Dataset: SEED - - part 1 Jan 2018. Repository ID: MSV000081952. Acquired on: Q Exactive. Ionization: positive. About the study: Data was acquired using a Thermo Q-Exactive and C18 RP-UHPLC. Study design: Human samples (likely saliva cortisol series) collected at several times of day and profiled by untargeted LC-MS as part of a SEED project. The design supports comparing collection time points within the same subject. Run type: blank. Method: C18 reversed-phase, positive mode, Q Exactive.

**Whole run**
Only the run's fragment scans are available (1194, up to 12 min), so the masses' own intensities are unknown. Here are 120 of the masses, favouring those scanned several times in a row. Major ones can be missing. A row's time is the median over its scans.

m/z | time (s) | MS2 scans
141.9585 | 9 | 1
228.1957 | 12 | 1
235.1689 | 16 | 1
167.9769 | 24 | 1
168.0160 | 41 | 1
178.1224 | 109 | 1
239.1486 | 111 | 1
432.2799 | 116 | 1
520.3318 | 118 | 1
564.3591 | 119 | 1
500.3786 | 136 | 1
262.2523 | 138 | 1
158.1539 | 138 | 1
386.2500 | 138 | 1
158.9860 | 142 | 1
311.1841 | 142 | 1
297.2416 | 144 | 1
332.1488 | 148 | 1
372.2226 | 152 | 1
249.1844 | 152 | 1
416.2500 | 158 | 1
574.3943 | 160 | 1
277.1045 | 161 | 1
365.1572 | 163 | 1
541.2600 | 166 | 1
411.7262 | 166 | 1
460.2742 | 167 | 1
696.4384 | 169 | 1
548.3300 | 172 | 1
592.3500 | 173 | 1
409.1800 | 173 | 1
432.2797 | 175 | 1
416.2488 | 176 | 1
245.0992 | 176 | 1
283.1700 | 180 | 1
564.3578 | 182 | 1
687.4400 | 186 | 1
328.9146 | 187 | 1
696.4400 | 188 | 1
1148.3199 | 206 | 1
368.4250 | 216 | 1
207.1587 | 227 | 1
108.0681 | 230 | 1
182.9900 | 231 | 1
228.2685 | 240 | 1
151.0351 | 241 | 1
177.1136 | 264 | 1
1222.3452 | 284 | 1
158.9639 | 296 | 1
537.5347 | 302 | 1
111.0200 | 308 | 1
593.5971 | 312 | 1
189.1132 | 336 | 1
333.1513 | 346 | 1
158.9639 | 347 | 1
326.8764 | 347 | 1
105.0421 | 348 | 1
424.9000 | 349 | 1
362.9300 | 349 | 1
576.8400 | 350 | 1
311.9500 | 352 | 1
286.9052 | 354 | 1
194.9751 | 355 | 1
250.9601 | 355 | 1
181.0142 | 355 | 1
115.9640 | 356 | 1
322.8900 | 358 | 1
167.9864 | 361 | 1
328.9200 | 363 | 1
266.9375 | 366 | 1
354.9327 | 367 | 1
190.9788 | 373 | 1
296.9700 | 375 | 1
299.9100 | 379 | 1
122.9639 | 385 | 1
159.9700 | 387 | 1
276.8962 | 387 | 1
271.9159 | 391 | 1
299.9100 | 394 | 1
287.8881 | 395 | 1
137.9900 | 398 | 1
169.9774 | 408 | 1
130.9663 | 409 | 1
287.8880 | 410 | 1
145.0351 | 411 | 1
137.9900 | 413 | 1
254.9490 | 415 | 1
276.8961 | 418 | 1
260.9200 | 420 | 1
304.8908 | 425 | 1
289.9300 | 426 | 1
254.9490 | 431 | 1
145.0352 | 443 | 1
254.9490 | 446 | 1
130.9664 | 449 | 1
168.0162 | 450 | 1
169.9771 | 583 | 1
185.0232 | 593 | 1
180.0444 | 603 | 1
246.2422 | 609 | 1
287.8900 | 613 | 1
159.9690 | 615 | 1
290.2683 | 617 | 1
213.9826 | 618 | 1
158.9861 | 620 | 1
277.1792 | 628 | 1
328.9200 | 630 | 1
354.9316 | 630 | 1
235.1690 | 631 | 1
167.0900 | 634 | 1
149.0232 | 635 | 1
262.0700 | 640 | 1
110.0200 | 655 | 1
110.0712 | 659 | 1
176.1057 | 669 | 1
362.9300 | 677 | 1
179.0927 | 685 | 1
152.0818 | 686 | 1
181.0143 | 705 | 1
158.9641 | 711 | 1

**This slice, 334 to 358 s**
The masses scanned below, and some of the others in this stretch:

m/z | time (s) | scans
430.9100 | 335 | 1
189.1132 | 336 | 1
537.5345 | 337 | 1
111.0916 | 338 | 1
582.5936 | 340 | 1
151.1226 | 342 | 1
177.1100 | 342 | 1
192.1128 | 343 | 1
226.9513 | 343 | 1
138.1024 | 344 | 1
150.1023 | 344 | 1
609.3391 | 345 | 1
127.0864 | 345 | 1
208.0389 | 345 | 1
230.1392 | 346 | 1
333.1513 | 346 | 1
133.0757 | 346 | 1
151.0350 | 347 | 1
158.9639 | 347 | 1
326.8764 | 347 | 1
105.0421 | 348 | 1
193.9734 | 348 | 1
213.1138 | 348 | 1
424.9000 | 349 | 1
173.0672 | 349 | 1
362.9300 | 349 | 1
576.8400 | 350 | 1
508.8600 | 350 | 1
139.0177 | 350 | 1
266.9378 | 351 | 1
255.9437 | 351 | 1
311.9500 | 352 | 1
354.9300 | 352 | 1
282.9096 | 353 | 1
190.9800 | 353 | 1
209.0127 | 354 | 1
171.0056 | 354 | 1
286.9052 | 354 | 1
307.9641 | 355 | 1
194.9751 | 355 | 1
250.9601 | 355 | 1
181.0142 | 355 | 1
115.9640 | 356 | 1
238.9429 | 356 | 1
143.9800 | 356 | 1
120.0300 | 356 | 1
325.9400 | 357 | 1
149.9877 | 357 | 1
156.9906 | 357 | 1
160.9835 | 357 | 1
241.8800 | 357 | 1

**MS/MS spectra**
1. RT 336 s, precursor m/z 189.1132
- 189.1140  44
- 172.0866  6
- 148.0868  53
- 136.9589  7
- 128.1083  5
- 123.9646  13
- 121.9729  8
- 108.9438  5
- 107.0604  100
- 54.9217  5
Composition C10H13N4+; not identified further.
Peaks: 189.1140: precursor | 172.0866: C10H10N3+ loss of NH3 | 148.0868: C8H10N3+ loss of C2H3N | 107.0604: C6H7N2+ loss of C4H6N2

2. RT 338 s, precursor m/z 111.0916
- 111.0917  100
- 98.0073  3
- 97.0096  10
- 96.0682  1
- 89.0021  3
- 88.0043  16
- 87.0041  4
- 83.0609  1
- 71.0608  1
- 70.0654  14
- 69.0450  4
Composition C6H11N2+; not identified further.

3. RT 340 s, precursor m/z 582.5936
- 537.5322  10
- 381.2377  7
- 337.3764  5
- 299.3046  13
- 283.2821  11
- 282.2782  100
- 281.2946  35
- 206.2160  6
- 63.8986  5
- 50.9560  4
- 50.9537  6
Tentative formulas, best first: C36H76N3O2+ 0.11.

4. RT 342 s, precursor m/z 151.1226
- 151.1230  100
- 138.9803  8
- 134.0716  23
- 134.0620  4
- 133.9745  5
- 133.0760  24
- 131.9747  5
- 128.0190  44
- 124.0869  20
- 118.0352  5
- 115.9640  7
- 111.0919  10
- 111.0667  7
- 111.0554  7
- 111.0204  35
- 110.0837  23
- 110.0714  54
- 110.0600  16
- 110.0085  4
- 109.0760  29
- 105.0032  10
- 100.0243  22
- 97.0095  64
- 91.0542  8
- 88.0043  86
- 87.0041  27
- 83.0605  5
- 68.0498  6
Best ion formula, uncertain: C9H15N2+. This spectrum alone may not be enough to confirm it. Much of the strong signal is not assigned to this ion.

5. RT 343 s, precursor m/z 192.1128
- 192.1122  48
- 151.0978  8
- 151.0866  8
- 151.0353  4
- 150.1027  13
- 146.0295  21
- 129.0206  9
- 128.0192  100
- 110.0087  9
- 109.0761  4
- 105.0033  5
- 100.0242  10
Best ion formula, uncertain: C10H14N3O+. Much of the strong signal is not assigned to this ion.

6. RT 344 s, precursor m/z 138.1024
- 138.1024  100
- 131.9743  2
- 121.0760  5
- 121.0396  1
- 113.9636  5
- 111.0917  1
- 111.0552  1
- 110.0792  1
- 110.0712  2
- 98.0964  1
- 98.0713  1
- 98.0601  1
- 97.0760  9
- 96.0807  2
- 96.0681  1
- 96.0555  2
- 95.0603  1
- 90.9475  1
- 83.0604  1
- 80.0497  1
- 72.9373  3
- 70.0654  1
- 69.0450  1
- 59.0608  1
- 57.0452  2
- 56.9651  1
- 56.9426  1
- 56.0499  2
Composition C7H12N3+; not identified further.
Peaks: 138.1024: precursor | 121.0760: C7H9N2+ loss of NH3 | 111.0917: C6H11N2+ loss of HCN | 110.0712: C5H8N3+ loss of C2H4 | 98.0964: C6H12N+ loss of CN2 | 98.0713: C4H8N3+ loss of C3H4 | 97.0760: C5H9N2+ loss of C2H3N | 96.0807: C6H10N+ loss of CH2N2 | 96.0555: C4H6N3+ loss of C3H6 | 95.0603: C5H7N2+ loss of C2H5N | 83.0604: C4H7N2+ loss of C3H5N | 80.0497: C5H6N+ loss of C2H6N2 | 70.0654: C4H8N+ loss of C3H4N2 | 69.0450: C3H5N2+ loss of C4H7N | 59.0608: C2H7N2+ loss of C5H5N | 57.0452: C2H5N2+ loss of C5H7N | 56.0499: C3H6N+ loss of C4H6N2

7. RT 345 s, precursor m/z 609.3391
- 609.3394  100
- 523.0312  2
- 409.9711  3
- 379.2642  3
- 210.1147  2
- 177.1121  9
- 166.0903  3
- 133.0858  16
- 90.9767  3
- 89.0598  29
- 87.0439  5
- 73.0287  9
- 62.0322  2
No annotation.

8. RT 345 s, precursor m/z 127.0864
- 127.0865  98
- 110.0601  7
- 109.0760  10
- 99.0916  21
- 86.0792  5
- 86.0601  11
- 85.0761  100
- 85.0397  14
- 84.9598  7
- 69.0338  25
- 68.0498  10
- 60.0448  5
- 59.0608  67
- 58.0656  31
Composition C6H11N2O+; not identified further.
Peaks: 127.0865: precursor | 110.0601: C6H8NO+ loss of NH3 | 109.0760: C6H9N2+ loss of H2O | 99.0916: C5H11N2+ loss of CO | 86.0601: C4H8NO+ loss of C2H3N | 85.0761: C4H9N2+ loss of C2H2O | 85.0397: C3H5N2O+ loss of C3H6 | 69.0338: C4H5O+ loss of C2H6N2 | 68.0498: C4H6N+ loss of C2H5NO | 60.0448: C2H6NO+ loss of C4H5N | 59.0608: C2H7N2+ loss of C4H4O | 58.0656: C3H8N+ loss of C3H3NO

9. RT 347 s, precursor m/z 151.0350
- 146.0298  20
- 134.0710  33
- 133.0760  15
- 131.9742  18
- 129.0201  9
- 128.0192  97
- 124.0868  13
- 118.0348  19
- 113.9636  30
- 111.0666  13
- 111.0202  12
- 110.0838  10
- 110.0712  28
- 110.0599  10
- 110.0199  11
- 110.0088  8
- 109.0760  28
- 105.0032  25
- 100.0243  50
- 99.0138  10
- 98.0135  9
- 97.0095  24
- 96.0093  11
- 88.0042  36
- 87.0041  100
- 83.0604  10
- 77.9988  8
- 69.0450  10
Reads as magnesium adduct ion (MgC5H7N2O2+).

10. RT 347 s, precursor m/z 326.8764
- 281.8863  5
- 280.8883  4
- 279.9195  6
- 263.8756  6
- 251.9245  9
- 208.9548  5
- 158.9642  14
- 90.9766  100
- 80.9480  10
Likely inorganic or metal-containing ion.

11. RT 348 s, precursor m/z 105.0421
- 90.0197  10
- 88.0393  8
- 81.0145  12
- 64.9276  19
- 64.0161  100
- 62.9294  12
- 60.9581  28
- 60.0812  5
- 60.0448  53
Not annotated.

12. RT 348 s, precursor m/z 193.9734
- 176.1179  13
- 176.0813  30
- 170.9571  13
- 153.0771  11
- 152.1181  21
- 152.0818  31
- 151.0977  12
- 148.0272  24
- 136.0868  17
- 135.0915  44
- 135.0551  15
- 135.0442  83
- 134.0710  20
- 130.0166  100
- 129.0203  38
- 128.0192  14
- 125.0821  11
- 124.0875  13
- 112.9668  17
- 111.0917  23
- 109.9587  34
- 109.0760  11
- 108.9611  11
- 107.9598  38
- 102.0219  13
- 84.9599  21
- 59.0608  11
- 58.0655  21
Unknown.

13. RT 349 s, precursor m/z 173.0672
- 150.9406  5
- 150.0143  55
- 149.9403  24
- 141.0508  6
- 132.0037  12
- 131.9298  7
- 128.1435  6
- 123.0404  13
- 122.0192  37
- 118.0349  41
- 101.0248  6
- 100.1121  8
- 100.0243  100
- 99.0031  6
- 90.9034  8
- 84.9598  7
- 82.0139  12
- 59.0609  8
No confident match or formula.

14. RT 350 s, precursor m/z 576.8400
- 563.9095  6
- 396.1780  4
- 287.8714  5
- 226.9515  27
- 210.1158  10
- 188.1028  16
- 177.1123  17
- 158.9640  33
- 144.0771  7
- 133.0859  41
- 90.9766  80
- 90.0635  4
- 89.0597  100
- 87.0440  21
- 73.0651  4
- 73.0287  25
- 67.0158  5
No annotation.

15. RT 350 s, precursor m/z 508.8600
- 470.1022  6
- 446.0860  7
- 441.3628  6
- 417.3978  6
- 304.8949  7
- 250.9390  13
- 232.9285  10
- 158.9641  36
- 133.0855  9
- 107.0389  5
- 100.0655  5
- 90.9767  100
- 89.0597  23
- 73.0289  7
Not annotated.

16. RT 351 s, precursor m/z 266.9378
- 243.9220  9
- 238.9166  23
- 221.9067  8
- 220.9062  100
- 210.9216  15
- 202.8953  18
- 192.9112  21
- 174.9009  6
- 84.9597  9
Likely inorganic or metal-containing ion.

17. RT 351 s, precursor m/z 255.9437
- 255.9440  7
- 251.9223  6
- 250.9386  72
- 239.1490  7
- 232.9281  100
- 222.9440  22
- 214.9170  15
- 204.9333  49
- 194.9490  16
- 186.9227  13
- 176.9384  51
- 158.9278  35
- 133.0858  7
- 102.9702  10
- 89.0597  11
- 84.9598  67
Likely inorganic or metal-containing ion.

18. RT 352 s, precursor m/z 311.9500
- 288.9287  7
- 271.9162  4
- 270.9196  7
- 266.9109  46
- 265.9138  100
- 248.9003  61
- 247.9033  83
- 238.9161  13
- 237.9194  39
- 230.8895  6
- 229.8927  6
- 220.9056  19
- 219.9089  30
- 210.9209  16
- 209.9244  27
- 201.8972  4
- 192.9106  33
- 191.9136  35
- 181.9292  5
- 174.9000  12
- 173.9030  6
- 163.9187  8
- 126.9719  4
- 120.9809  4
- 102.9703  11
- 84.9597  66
Likely inorganic or metal-containing ion.

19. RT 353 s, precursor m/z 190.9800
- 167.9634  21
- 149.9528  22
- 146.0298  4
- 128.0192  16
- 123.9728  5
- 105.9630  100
Likely inorganic or metal-containing ion.

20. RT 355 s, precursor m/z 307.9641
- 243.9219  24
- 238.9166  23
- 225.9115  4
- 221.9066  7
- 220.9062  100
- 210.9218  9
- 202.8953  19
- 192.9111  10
Likely inorganic or metal-containing ion.

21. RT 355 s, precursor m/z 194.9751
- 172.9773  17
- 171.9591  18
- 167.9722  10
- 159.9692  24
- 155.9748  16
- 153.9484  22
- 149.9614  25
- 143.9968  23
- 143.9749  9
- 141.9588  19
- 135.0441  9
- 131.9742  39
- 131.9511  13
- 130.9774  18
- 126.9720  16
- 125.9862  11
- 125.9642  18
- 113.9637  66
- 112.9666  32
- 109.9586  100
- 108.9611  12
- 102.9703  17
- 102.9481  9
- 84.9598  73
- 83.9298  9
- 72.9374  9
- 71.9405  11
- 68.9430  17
Likely inorganic or metal-containing ion.

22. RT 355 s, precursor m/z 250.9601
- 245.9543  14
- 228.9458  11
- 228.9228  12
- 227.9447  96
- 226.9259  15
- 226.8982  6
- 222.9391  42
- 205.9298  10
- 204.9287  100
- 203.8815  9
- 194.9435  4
Likely inorganic or metal-containing ion.

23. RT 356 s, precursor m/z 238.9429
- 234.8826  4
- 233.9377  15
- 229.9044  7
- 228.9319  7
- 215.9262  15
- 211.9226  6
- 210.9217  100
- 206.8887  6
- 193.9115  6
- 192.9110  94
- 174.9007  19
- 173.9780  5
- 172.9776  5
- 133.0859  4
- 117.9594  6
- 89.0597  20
Likely inorganic or metal-containing ion.

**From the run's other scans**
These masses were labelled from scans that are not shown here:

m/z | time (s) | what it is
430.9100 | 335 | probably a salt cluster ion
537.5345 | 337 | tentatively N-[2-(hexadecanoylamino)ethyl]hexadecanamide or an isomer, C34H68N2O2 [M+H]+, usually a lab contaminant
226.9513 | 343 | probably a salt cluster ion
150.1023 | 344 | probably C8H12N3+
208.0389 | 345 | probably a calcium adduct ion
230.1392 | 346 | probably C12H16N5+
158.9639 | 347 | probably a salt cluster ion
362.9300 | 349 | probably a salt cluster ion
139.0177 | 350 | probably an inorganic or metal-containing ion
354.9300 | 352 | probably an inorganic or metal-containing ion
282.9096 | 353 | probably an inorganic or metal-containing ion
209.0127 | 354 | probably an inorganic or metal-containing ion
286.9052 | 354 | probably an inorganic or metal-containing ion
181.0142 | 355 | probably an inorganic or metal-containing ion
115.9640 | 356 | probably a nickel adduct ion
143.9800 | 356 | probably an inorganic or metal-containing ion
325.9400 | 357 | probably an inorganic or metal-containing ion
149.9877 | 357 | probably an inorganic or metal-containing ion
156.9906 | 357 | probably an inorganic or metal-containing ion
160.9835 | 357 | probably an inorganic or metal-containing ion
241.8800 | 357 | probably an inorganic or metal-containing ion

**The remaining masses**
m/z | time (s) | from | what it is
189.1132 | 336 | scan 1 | C10H13N4+
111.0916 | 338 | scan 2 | probably C6H11N2+
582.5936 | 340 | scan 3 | unknown
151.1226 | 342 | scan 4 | tentatively C9H15N2+ (the spectrum may be mixed)
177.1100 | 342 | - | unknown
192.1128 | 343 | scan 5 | tentatively C10H14N3O+ (the spectrum may be mixed)
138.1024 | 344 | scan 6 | C7H12N3+
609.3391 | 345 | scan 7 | unknown
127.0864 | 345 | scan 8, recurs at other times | C6H11N2O+ (perhaps background, or a peak's tail)
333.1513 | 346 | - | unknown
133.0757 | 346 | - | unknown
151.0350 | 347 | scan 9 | probably a magnesium adduct ion
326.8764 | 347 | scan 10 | probably an inorganic or metal-containing ion
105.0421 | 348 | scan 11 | unknown
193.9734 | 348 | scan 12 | unknown
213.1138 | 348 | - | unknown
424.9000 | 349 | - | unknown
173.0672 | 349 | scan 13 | unknown
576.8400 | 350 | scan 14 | unknown
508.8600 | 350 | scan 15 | unknown
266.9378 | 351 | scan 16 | probably an inorganic or metal-containing ion
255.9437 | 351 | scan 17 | probably an inorganic or metal-containing ion
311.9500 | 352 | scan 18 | probably an inorganic or metal-containing ion
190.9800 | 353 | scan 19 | probably an inorganic or metal-containing ion
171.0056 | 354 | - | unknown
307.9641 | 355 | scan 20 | probably an inorganic or metal-containing ion
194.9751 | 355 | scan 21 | probably an inorganic or metal-containing ion
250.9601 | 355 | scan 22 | probably an inorganic or metal-containing ion
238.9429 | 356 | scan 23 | probably an inorganic or metal-containing ion
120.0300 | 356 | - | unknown